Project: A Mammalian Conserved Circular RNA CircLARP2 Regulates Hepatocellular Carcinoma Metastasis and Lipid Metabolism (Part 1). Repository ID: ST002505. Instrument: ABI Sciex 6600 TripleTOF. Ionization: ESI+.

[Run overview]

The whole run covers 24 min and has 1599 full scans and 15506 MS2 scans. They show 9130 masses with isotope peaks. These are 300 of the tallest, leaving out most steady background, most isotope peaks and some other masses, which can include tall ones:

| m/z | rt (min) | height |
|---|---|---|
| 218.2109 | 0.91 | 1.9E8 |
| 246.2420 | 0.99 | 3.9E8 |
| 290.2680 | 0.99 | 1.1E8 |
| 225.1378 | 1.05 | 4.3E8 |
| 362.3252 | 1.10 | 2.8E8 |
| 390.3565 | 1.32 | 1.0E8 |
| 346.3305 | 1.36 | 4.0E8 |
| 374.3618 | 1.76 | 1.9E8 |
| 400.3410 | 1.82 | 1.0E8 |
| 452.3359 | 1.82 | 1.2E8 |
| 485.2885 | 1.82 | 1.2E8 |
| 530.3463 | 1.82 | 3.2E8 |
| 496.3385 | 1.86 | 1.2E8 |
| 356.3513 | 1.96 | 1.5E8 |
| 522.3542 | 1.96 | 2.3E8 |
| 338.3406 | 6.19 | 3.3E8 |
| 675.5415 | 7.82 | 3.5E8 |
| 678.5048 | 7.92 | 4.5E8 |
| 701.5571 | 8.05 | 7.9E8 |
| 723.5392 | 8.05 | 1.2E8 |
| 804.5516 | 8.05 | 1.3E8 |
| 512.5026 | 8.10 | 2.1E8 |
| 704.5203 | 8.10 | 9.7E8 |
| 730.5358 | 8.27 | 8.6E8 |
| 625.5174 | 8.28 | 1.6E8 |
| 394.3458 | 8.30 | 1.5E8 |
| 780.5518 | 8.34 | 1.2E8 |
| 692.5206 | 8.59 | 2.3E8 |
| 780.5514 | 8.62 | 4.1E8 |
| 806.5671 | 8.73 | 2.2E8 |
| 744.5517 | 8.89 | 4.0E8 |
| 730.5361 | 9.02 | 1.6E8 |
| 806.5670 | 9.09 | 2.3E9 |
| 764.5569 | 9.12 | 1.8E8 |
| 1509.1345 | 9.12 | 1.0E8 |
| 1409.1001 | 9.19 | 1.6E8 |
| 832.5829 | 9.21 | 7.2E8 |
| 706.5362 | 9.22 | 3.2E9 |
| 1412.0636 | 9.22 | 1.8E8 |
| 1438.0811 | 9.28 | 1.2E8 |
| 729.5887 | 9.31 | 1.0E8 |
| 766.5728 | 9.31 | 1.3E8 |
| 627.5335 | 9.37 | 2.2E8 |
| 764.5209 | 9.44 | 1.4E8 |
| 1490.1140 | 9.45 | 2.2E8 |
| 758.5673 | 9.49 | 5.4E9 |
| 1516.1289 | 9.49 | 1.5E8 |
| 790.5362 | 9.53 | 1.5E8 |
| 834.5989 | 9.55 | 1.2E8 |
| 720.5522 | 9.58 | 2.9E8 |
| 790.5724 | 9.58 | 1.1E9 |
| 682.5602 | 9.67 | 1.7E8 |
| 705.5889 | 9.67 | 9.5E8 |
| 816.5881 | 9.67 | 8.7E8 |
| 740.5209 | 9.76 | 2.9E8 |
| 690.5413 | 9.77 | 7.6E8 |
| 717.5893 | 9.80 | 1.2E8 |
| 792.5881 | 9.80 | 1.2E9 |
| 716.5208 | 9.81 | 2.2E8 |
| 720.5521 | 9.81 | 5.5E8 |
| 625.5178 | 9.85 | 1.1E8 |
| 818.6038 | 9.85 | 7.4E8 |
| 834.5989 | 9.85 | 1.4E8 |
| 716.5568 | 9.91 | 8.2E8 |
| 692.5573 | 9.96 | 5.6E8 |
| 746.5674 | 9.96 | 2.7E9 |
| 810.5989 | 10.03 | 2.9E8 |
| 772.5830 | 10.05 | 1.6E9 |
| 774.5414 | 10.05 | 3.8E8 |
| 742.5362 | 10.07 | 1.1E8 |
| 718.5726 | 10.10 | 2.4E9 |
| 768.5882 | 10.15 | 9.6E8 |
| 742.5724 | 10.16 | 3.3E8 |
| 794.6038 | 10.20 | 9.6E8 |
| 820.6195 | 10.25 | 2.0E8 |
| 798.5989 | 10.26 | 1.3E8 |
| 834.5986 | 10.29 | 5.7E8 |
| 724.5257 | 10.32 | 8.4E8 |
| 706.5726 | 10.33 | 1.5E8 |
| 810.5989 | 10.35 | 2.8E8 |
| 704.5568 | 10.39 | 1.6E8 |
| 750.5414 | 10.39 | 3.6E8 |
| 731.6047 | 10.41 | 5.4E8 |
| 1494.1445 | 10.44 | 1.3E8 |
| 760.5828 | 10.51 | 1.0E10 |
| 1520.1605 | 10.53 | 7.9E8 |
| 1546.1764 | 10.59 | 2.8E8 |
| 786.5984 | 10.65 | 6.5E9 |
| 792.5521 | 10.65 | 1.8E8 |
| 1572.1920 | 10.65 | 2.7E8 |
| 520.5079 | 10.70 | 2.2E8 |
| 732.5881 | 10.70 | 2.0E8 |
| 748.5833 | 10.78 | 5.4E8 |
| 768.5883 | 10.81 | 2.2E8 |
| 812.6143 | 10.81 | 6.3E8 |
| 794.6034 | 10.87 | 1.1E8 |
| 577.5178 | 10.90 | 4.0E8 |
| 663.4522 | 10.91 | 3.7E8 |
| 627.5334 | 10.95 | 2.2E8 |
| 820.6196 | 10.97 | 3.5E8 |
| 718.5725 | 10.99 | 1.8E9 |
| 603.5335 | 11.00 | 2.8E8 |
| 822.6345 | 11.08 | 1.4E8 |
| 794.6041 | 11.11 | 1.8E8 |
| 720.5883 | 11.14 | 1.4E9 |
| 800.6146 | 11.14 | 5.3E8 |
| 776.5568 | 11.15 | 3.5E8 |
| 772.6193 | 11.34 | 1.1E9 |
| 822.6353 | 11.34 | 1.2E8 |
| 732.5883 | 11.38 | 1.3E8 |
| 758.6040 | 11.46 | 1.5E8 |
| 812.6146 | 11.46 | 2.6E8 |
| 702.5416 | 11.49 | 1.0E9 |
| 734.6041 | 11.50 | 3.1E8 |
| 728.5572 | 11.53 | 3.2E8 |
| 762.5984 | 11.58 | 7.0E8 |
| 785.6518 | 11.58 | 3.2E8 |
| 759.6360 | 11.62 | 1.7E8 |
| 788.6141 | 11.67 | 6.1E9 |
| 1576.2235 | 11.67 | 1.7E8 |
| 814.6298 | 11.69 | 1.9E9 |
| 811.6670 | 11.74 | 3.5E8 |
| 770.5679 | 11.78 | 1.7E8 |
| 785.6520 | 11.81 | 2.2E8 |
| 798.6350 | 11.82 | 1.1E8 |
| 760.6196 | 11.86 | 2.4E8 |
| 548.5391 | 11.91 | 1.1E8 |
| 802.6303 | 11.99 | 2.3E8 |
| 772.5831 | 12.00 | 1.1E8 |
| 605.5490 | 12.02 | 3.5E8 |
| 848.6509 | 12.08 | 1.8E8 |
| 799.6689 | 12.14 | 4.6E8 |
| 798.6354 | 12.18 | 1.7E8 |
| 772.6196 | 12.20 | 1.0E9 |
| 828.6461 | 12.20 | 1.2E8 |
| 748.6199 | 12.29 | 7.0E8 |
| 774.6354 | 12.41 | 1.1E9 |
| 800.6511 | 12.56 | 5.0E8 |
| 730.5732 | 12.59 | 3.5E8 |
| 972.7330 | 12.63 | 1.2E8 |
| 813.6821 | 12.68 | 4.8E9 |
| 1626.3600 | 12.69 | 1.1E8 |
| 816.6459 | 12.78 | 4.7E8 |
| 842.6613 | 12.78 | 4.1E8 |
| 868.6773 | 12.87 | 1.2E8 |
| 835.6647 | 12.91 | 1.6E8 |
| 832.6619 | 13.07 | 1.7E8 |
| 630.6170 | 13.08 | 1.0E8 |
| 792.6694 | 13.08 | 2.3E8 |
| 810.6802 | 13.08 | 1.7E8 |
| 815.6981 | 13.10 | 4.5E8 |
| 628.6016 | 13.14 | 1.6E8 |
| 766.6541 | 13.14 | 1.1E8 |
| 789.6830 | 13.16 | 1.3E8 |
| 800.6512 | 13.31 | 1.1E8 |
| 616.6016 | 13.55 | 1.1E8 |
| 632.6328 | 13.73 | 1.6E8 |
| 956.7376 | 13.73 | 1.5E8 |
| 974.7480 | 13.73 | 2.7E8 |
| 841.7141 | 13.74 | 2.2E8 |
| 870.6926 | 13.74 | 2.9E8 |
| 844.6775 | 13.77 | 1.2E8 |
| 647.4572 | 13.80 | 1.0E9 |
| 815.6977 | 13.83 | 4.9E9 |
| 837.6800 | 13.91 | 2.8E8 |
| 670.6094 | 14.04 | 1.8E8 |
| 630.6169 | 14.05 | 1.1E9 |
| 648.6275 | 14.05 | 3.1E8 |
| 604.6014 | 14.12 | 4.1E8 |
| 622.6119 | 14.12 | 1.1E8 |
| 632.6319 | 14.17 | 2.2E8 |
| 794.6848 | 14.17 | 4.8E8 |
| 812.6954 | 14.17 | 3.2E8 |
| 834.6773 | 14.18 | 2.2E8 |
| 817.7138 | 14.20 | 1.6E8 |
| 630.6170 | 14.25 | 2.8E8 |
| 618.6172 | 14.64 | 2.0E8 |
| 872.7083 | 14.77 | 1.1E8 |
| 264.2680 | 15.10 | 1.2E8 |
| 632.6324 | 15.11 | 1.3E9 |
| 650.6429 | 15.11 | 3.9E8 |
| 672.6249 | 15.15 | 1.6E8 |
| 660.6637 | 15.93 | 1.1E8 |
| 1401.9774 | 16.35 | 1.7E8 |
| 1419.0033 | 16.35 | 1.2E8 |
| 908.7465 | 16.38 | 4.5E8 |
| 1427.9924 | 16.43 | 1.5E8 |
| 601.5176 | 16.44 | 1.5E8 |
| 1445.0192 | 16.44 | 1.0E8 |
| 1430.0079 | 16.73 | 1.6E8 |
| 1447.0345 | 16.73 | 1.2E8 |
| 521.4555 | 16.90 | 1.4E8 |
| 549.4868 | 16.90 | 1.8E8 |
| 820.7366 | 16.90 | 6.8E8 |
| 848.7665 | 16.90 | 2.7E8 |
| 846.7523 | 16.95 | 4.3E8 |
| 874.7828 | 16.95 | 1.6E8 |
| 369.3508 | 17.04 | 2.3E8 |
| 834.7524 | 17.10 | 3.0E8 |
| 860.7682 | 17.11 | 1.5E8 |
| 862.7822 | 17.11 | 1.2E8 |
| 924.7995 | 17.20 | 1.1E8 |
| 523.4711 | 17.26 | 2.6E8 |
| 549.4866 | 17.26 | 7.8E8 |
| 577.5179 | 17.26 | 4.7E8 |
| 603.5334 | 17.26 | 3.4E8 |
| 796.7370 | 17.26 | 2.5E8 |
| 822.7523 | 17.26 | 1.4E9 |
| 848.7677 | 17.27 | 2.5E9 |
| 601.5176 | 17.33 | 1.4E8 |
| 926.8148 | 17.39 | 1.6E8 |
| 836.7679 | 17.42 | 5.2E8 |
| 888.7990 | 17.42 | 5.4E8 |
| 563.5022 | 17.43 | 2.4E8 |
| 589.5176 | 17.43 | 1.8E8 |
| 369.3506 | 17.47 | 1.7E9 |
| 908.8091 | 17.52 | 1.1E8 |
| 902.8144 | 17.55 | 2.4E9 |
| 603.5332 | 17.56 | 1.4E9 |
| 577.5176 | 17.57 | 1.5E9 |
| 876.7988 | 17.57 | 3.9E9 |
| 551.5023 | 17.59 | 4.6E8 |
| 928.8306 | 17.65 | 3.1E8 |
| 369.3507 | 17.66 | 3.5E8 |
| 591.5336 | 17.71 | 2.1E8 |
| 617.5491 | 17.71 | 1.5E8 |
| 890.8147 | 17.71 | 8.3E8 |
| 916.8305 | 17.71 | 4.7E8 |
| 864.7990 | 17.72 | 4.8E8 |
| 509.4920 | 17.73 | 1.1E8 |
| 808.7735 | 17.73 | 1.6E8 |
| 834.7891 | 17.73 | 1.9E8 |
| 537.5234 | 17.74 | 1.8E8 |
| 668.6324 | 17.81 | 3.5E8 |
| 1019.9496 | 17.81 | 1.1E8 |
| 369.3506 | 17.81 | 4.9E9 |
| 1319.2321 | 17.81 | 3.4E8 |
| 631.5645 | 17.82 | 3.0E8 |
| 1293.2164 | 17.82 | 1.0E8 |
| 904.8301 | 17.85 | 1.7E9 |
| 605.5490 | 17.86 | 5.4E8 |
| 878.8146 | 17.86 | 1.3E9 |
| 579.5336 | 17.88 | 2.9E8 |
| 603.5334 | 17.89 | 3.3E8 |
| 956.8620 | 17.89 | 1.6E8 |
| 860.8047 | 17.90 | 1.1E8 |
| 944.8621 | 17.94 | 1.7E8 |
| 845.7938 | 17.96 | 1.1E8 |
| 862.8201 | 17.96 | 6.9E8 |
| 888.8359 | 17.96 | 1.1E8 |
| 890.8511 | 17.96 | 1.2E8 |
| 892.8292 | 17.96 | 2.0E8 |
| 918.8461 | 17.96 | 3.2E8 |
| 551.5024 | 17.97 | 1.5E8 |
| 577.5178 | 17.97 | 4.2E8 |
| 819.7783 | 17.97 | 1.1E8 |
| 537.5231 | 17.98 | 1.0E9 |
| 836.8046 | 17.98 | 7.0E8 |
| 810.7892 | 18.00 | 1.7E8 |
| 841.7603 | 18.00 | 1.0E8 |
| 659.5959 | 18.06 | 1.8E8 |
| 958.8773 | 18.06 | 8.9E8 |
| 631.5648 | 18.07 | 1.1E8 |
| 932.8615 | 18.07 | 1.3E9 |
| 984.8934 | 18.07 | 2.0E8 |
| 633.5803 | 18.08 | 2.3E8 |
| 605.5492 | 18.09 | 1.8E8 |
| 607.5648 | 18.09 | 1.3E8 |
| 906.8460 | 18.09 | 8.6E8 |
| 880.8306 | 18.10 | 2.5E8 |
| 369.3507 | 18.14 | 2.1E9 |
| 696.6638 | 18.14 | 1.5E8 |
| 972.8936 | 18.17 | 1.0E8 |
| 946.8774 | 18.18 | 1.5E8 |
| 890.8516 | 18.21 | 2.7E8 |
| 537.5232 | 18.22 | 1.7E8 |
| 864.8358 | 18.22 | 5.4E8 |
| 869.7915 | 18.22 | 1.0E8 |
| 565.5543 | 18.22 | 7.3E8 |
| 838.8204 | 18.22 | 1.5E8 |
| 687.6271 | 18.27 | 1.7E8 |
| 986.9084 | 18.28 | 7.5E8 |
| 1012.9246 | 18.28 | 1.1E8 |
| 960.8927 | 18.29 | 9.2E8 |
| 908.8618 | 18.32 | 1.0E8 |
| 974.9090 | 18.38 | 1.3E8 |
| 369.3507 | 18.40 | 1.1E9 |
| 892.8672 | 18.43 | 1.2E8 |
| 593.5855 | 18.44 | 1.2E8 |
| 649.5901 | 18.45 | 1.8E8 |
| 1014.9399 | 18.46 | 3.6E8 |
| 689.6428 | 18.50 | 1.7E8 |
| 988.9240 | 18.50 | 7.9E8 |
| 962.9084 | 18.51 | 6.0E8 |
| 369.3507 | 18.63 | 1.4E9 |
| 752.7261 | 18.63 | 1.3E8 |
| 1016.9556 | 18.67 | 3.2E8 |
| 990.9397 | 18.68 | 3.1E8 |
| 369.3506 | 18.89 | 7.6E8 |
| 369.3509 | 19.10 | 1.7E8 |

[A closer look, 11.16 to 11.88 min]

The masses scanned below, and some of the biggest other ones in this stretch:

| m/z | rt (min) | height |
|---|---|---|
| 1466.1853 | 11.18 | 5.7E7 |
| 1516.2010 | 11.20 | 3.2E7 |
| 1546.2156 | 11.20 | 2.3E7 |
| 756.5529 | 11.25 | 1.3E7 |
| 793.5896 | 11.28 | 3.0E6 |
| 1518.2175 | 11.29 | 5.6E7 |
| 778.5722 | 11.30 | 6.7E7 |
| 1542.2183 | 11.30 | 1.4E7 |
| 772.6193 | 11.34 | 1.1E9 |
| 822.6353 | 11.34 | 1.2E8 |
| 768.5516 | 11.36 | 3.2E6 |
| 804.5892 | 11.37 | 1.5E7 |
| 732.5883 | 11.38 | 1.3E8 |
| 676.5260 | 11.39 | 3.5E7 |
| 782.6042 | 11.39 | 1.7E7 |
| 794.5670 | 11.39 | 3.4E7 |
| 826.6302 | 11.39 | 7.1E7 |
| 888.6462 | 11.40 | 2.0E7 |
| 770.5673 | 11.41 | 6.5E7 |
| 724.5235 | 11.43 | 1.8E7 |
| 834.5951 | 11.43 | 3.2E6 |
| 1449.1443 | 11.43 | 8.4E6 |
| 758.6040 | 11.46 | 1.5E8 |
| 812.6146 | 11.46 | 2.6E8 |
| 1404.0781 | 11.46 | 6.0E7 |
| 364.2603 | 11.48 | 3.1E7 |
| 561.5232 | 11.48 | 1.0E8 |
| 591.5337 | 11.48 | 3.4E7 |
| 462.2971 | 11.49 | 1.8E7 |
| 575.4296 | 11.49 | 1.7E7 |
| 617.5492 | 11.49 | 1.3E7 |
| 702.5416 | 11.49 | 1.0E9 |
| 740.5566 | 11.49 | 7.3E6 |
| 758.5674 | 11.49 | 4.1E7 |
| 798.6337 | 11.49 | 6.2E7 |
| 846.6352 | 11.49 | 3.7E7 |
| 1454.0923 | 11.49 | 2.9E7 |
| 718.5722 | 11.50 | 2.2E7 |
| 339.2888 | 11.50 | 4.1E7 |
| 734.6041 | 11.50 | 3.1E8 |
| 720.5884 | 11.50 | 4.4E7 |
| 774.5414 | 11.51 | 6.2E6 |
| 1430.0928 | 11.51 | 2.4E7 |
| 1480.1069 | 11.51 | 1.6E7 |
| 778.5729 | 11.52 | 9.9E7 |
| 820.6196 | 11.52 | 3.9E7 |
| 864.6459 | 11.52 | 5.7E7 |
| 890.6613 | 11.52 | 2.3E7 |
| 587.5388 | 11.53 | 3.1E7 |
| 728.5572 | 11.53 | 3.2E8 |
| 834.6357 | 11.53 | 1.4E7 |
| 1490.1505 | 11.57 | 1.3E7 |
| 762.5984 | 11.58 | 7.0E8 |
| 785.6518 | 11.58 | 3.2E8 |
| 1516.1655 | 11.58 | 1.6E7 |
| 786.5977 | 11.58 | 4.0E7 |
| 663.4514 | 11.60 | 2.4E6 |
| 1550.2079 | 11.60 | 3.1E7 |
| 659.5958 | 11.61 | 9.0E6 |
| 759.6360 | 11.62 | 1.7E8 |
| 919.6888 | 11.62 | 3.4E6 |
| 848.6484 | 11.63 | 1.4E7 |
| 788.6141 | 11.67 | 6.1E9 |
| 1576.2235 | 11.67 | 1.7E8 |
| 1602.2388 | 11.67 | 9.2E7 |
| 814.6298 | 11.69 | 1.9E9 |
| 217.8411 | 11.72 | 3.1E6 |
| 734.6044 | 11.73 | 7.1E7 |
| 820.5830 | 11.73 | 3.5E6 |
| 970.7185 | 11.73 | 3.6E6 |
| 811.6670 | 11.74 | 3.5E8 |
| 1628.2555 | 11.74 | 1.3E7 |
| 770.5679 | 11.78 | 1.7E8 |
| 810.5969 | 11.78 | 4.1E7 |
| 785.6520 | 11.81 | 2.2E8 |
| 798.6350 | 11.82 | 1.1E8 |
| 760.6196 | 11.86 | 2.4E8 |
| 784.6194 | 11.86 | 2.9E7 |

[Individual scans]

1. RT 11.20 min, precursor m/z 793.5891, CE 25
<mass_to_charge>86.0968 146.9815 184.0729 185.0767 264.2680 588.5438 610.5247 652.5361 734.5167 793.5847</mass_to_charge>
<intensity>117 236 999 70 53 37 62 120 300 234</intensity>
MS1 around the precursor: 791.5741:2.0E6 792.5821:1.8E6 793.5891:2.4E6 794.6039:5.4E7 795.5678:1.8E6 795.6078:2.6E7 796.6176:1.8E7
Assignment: Tentative composition C44H84NNaO7P+. What was isolated is the M+1 isotope of that ion.

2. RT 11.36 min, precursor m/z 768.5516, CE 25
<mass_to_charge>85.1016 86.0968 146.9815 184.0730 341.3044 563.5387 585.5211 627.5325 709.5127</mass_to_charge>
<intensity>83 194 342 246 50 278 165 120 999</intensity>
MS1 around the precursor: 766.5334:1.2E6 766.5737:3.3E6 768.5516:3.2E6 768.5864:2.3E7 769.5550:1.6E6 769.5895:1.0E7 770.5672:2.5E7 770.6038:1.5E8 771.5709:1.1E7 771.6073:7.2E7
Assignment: Tentative composition C43H79NO8P+. The spectrum may be mixed.

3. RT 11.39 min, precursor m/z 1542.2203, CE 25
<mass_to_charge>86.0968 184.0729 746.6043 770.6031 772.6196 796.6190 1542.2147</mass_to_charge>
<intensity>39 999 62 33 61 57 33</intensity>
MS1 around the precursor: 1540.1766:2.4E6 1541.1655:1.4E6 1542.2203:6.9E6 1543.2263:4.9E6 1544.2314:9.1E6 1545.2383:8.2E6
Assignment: Tentatively the lipid PC O-35:1 (C43H86NO7P, [2M+Na]+). Another ion of the same compound would help confirm this.

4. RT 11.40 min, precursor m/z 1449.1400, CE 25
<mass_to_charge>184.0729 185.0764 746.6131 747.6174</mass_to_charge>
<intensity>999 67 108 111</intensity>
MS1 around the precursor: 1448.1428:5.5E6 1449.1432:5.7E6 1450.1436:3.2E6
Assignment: Likely the lipid PC O-32:2 (C40H78NO7P, [2M+NH4]+). Another ion of the same compound would help confirm this.
Annotated peaks:
184.0729: C5H15NO4P+

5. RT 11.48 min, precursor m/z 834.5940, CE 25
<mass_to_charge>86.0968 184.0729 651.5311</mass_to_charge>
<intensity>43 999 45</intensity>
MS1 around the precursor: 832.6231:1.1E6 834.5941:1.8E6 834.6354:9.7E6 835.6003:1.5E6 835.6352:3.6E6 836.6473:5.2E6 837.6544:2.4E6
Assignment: Tentative composition C46H86NNaO8P+. Another ion of the same compound would help confirm this. The spectrum may be mixed.
Annotated peaks:
86.0968: C5H12N+

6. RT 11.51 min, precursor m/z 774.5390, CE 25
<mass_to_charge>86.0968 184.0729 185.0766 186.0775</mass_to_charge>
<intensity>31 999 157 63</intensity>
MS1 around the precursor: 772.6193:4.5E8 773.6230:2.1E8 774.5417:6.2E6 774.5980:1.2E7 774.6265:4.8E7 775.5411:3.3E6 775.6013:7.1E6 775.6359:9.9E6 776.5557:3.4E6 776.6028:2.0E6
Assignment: Tentative composition C43H78NNaO7P+. Another ion of the same compound would help confirm this. The spectrum may be mixed.

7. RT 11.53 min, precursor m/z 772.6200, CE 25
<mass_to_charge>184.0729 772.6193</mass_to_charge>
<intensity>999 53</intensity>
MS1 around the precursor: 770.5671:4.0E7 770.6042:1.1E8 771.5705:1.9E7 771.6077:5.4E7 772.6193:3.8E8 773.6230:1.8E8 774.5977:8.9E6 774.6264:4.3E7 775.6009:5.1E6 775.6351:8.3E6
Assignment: Lipid PC O-36:2 (C44H86NO7P, [M+H]+); chains and positions are not fixed.
Annotated peaks:
772.6193: precursor
184.0729: C5H15NO4P+

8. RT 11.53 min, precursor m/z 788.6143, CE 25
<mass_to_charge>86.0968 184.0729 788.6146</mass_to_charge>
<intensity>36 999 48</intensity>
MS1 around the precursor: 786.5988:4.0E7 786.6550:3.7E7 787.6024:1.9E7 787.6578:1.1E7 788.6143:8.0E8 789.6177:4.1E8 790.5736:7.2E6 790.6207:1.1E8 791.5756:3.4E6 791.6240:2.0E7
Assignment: Ion C44H87NO8P+, likely [M+H]+ of C44H86NO8P; structure open.
Annotated peaks:
788.6146: precursor
184.0729: C5H15NO4P+

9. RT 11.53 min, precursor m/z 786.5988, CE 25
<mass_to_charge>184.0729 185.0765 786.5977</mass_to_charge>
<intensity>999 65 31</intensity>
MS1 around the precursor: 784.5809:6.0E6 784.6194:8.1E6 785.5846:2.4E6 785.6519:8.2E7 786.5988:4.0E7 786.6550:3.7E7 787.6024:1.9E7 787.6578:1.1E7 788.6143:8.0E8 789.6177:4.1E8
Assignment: The ion is C44H85NO8P+. Class: Glycerophospholipids.
Annotated peaks:
786.5977: precursor
184.0729: C5H15NO4P+

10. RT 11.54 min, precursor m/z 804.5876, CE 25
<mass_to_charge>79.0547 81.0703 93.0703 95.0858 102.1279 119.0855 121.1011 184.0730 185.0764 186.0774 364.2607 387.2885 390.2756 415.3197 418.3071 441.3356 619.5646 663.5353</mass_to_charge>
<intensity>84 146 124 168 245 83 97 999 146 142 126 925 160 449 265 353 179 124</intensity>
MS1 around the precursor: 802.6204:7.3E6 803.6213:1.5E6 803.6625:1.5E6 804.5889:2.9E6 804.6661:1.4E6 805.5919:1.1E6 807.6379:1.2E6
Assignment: The ion is C45H84NNaO7P+. Another ion of the same compound would help confirm this.
Annotated peaks:
663.5353: C44H71O4+
390.2756: C18H42NNaO4P+
121.1011: C9H13+
119.0855: C9H11+
102.1279: C6H16N+
95.0858: C7H11+
93.0703: C7H9+
81.0703: C6H9+
79.0547: C6H7+

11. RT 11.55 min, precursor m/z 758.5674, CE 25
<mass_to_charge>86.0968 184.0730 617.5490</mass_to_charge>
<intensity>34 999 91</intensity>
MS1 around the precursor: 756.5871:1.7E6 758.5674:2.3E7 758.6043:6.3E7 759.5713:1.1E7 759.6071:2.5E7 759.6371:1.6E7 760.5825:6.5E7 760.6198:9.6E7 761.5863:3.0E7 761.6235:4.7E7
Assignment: The ion is C42H81NO8P+.
Annotated peaks:
617.5490: C40H73O4+
184.0730: C5H15NO4P+

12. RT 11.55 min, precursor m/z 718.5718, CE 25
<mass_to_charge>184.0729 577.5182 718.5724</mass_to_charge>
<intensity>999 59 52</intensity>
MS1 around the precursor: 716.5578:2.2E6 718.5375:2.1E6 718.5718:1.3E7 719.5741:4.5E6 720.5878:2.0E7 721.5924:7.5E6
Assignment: Ion C40H81NO7P+, likely [M+H]+ of C40H80NO7P; structure open.
Annotated peaks:
718.5724: precursor
577.5182: C37H69O4+
184.0729: C5H15NO4P+

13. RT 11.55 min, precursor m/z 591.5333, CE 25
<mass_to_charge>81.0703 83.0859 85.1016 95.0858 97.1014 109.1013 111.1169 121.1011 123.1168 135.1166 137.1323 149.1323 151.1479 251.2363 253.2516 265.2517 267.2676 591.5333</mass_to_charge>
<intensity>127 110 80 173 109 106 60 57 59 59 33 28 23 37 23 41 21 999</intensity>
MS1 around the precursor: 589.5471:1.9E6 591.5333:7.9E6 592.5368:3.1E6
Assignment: The ion is C38H71O4+.
Annotated peaks:
591.5333: precursor
267.2676: C18H35O+
251.2363: C17H31O+
151.1479: C11H19+
149.1323: C11H17+
137.1323: C10H17+
135.1166: C10H15+
123.1168: C9H15+
121.1011: C9H13+
111.1169: C8H15+
109.1013: C8H13+
97.1014: C7H13+
95.0858: C7H11+
85.1016: C6H13+
83.0859: C6H11+
81.0703: C6H9+

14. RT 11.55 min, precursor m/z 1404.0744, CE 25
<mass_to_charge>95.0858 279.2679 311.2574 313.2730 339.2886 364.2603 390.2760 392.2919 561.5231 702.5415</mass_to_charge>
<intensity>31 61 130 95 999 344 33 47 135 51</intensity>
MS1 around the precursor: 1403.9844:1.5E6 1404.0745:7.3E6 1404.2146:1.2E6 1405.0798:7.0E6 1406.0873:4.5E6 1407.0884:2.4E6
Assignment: Lipid PE O-34:2 (C39H76NO7P, [2M+H]+); chains and positions are not fixed. Another ion of the same compound would help confirm this.
Annotated peaks:
392.2919: C20H43NO4P+
364.2603: C18H39NO4P+
339.2886: C21H39O3+
313.2730: C19H37O3+
311.2574: C19H35O3+
279.2679: C19H35O+

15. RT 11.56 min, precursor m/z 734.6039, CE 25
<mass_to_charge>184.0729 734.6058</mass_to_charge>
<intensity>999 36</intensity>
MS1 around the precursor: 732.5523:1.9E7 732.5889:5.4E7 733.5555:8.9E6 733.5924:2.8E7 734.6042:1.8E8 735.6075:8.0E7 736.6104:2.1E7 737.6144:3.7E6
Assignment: Ion C41H85NO7P+, likely [M+H]+ of C41H84NO7P; structure open.
Annotated peaks:
734.6058: precursor
184.0729: C5H15NO4P+

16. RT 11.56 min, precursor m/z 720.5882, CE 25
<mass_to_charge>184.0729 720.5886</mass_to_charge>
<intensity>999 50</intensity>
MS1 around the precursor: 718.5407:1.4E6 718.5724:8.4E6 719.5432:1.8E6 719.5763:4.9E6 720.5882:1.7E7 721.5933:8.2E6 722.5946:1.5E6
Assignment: Lipid PC O-32:0 (C40H82NO7P, [M+H]+); chains and positions are not fixed.
Annotated peaks:
720.5886: precursor
184.0729: C5H15NO4P+

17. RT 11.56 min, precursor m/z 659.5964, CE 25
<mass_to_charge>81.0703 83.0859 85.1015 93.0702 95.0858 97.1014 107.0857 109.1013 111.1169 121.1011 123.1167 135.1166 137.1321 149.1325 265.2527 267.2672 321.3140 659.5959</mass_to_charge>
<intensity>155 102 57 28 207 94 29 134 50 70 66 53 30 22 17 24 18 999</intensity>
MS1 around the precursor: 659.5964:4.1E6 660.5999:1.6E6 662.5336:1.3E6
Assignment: Tentative composition C43H79O4+.
Annotated peaks:
659.5959: precursor
265.2527: C18H33O+
149.1325: C11H17+
137.1321: C10H17+
135.1166: C10H15+
123.1167: C9H15+
121.1011: C9H13+
111.1169: C8H15+
109.1013: C8H13+
107.0857: C8H11+
97.1014: C7H13+
95.0858: C7H11+
93.0702: C7H9+
85.1015: C6H13+
83.0859: C6H11+
81.0703: C6H9+

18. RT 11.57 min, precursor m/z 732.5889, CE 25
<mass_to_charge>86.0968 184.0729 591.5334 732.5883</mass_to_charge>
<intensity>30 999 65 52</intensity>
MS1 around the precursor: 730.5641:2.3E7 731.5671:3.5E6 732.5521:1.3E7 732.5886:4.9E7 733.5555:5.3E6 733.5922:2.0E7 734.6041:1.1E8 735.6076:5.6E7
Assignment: Lipid PC O-33:1 (C41H82NO7P, [M+H]+); chains and positions are not fixed.
Annotated peaks:
732.5883: precursor
591.5334: C38H71O4+
184.0729: C5H15NO4P+

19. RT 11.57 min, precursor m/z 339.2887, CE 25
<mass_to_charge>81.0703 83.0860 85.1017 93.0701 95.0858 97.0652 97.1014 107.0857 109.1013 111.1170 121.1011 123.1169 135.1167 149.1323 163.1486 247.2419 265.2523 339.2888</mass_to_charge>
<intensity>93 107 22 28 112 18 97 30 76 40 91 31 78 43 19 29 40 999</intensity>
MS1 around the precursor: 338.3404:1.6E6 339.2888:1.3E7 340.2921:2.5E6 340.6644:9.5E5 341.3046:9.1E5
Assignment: The ion is C21H39O3+. Class: Glycerolipids. Possibly formed in the source.
Annotated peaks:
339.2888: precursor
265.2523: C18H33O+
247.2419: C18H31+
163.1486: C12H19+
149.1323: C11H17+
135.1167: C10H15+
123.1169: C9H15+
121.1011: C9H13+
111.1170: C8H15+
109.1013: C8H13+
107.0857: C8H11+
97.1014: C7H13+
97.0652: C6H9O+
95.0858: C7H11+
93.0701: C7H9+
85.1017: C6H13+
83.0860: C6H11+
81.0703: C6H9+

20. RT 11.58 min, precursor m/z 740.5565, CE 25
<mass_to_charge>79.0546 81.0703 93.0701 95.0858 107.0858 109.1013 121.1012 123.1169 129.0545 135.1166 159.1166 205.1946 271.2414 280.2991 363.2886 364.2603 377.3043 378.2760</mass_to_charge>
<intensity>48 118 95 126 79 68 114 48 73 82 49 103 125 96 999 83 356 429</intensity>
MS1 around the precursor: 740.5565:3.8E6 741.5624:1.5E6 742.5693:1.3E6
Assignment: The ion is C42H79NO7P+.
Annotated peaks:
378.2760: C19H41NO4P+
377.3043: C24H41O3+
364.2603: C18H39NO4P+
363.2886: C23H39O3+
280.2991: C19H38N+
271.2414: C20H31+
205.1946: C15H25+
159.1166: C12H15+
135.1166: C10H15+
129.0545: C6H9O3+
123.1169: C9H15+
121.1012: C9H13+
109.1013: C8H13+
107.0858: C8H11+
95.0858: C7H11+
93.0701: C7H9+
81.0703: C6H9+
79.0546: C6H7+

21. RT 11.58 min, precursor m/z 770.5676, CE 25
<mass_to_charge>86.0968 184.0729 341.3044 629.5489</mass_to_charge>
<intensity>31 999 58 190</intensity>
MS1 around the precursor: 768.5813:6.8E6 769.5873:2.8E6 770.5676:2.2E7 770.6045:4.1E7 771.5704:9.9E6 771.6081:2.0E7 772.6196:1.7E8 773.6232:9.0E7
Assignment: The ion is C43H81NO8P+.
Annotated peaks:
629.5489: C41H73O4+
341.3044: C21H41O3+
184.0729: C5H15NO4P+

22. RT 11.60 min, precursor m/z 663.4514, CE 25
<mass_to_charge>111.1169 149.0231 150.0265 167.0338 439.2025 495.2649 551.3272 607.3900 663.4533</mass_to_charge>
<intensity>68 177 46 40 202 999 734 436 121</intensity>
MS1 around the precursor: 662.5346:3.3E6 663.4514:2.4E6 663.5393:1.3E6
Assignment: Neutral formula C42H63O4P ([M+H]+); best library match Tris(2,4-di-tert-butylphenyl)phosphate, SMILES CC(C)(C)c1ccc(OP(=O)(Oc2ccc(C(C)(C)C)cc2C(C)(C)C)Oc2ccc(C(C)(C)C)cc2C(C)(C)C)c(C(C)(C)C)c1. Stereochemistry is not determined.
Annotated peaks:
663.4533: precursor
607.3900: C38H56O4P+
551.3272: C34H48O4P+
495.2649: C30H40O4P+
439.2025: C26H32O4P+

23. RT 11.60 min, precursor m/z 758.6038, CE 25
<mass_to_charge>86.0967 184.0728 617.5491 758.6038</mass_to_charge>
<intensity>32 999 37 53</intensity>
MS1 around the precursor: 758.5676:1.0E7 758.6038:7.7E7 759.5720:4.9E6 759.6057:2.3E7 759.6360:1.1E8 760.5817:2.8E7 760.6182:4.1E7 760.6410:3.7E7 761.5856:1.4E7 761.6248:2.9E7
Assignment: Ion C43H85NO7P+, likely [M+H]+ of C43H84NO7P; structure open.
Annotated peaks:
758.6038: precursor
184.0728: C5H15NO4P+

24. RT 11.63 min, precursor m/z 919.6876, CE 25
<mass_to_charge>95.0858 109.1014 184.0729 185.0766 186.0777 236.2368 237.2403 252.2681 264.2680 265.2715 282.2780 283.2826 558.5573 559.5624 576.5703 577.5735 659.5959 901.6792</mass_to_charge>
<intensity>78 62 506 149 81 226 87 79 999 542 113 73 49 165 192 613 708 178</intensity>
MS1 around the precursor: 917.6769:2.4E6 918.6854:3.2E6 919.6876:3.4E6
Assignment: Precursor loses H2O to 901.6792. Fragments with one fitting formula: 109.1014 C8H13+, 95.0858 C7H11+. No formula scored well. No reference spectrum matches.

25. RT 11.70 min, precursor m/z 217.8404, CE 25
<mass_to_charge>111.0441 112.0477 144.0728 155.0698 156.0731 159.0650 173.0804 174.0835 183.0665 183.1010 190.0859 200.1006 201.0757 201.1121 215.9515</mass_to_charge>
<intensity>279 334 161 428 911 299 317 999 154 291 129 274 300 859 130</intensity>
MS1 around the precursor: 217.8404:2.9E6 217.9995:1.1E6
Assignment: No formula scored well. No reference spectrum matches.

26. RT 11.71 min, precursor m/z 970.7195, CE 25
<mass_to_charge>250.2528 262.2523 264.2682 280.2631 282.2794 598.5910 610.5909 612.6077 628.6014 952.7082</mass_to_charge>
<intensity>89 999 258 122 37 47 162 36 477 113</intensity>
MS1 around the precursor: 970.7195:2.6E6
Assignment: Tentatively the lipid Hex2Cer 42:3;O2 (C54H99NO13, [M+H]+).
Annotated peaks:
952.7082: C54H98NO12+
628.6014: C42H78NO2+
610.5909: C42H76NO+
598.5910: C41H76NO+
280.2631: C18H34NO+
264.2682: C18H34N+
262.2523: C18H32N+
250.2528: C17H32N+

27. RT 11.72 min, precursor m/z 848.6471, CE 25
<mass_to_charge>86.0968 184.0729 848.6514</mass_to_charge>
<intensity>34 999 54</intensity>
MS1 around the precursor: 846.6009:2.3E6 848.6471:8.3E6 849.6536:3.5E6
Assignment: Ion C50H91NO7P+, likely [M+H]+ of C50H90NO7P; structure open.
Annotated peaks:
848.6514: precursor
184.0729: C5H15NO4P+

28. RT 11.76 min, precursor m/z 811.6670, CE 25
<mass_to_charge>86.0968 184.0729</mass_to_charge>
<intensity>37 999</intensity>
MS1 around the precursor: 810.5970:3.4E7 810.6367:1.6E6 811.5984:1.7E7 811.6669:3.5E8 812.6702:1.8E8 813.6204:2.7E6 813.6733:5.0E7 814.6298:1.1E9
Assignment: Likely the lipid SM 42:3;O2 (C47H91N2O6P, [M+H]+).
Annotated peaks:
184.0729: C5H15NO4P+

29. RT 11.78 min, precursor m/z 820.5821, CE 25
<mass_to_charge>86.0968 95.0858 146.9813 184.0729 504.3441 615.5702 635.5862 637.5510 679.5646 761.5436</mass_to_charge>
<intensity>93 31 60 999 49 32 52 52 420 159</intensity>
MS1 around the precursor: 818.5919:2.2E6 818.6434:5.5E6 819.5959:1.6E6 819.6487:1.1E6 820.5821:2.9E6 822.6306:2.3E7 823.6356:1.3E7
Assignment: The ion is C47H83NO8P+. A better scan would help confirm this.
Annotated peaks:
504.3441: C26H51NO6P+
184.0729: C5H15NO4P+
86.0968: C5H12N+

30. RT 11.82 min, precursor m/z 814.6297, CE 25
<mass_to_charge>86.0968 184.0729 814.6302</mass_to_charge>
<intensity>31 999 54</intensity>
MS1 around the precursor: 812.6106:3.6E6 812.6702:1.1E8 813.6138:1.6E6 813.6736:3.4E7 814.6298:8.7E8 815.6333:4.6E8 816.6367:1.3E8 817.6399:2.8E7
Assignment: Ion C46H89NO8P+, likely [M+H]+ of C46H88NO8P; structure open.
Annotated peaks:
814.6302: precursor
184.0729: C5H15NO4P+

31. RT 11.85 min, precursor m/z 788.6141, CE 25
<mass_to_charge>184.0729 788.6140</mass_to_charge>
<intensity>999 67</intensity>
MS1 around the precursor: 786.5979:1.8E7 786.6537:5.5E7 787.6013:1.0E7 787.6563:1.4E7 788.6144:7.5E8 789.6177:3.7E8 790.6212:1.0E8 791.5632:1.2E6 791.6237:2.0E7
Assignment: Ion C44H87NO8P+, likely [M+H]+ of C44H86NO8P; structure open.
Annotated peaks:
788.6140: precursor
184.0729: C5H15NO4P+

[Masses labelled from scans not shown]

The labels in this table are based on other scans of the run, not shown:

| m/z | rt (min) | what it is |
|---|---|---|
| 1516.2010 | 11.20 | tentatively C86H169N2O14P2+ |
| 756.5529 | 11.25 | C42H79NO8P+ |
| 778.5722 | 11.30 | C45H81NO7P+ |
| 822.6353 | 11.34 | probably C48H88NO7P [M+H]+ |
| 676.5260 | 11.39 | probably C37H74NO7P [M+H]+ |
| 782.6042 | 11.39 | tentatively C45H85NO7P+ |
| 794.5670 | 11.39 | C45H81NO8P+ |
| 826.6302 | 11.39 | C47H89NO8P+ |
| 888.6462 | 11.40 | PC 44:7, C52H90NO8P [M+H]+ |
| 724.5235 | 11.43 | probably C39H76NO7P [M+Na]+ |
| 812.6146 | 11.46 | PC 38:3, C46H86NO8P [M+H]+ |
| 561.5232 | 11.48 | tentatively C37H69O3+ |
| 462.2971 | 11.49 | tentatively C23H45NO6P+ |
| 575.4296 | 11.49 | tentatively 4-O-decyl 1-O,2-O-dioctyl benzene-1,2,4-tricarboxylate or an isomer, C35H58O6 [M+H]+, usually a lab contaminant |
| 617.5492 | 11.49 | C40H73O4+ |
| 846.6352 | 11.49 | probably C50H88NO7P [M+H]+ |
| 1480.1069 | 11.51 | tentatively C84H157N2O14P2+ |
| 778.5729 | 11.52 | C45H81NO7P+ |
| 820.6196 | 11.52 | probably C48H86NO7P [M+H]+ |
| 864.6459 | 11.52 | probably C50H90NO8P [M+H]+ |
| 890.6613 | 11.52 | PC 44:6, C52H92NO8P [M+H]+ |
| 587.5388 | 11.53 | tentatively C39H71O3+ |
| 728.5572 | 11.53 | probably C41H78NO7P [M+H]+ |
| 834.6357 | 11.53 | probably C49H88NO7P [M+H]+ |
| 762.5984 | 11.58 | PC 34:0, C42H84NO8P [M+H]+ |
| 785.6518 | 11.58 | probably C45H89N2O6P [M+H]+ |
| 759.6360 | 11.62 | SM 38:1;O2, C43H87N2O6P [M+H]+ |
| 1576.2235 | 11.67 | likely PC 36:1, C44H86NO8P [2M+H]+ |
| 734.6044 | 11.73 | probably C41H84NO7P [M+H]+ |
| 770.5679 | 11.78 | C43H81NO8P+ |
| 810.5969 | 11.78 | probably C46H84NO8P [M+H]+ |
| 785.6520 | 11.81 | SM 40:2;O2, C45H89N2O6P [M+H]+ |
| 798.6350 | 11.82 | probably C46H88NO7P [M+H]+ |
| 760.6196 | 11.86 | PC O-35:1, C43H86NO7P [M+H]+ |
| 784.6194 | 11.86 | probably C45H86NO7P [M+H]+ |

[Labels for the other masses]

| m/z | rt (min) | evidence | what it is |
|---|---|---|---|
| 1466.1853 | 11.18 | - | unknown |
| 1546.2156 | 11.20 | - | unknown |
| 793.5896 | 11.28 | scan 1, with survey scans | probably an isotope peak of 792.5858 |
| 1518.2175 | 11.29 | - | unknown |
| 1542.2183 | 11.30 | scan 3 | tentatively PC O-35:1, C43H86NO7P [2M+Na]+ |
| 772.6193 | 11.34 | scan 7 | PC O-36:2, C44H86NO7P [M+H]+ |
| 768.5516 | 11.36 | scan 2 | tentatively C43H79NO8P+ (the spectrum may be mixed) |
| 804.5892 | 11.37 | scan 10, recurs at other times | probably C45H84NNaO7P+ (perhaps background, or a peak's tail) |
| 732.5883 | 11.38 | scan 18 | PC O-33:1, C41H82NO7P [M+H]+ |
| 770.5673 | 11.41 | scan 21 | C43H81NO8P+ |
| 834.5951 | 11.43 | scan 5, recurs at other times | tentatively C46H86NNaO8P+ (the spectrum may be mixed) (perhaps background, or a peak's tail) |
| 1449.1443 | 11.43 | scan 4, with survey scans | probably an isotope peak of 1448.1407, and not the ion that its scan alone suggests |
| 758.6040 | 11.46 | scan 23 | probably C43H84NO7P [M+H]+ |
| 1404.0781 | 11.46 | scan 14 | likely PE O-34:2, C39H76NO7P [2M+H]+ |
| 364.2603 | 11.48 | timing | probably an in-source fragment of the molecule that gives 1404.0781 (likely PE O-34:2) |
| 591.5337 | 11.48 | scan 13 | C38H71O4+ |
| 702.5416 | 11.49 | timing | probably [M+H]+ of the molecule that gives 1404.0781 (likely PE O-34:2) |
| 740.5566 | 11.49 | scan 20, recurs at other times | C42H79NO7P+ (perhaps background, or a peak's tail) |
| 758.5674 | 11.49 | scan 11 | C42H81NO8P+ |
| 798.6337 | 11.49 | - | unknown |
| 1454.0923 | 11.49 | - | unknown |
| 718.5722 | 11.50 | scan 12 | probably C40H80NO7P [M+H]+ |
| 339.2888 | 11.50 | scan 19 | C21H39O3+ |
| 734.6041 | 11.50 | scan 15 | probably C41H84NO7P [M+H]+ |
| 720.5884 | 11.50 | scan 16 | PC O-32:0, C40H82NO7P [M+H]+ |
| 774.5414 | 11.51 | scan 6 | tentatively C43H78NNaO7P+ (the spectrum may be mixed) |
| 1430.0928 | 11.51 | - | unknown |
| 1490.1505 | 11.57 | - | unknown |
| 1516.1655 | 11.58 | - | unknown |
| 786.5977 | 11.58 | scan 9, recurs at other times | C44H85NO8P+ (perhaps background, or a peak's tail) |
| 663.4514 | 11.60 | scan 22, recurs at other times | putatively Tris(2,4-di-tert-butylphenyl)phosphate, C42H63O4P [M+H]+, usually a lab contaminant (perhaps background, or a peak's tail) |
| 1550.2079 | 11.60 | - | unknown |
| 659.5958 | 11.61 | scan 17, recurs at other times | tentatively C43H79O4+ (perhaps background, or a peak's tail) |
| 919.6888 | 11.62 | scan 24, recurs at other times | unknown (perhaps background, or a peak's tail) |
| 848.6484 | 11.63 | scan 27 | probably C50H90NO7P [M+H]+ |
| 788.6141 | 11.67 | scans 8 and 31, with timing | probably [M+H]+ of the molecule that gives 1576.2235 (likely PC 36:1) |
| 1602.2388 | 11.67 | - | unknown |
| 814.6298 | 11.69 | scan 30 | probably C46H88NO8P [M+H]+ |
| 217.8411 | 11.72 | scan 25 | unknown |
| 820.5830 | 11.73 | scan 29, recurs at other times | probably C47H83NO8P+ (perhaps background, or a peak's tail) |
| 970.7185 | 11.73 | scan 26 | tentatively Hex2Cer 42:3;O2, C54H99NO13 [M+H]+ |
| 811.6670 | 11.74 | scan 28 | likely SM 42:3;O2, C47H91N2O6P [M+H]+ |
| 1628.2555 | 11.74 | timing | probably [2M+H]+ of the molecule that gives 814.6298 (C46H88NO8P) |

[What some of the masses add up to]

- At 11.46 min, 3 masses probably come from one molecule, likely PE O-34:2 (C39H76NO7P): 1404.0781 [2M+H]+, 702.5416 [M+H]+ and 364.2603 fragment.
- At 11.67 min, 2 masses probably come from one molecule, likely PC 36:1 (C44H86NO8P): 1576.2235 [2M+H]+ and 788.6141 [M+H]+.
- At 11.69 min, 2 masses probably come from one molecule, C46H88NO8P: 814.6298 [M+H]+ and 1628.2555 [2M+H]+.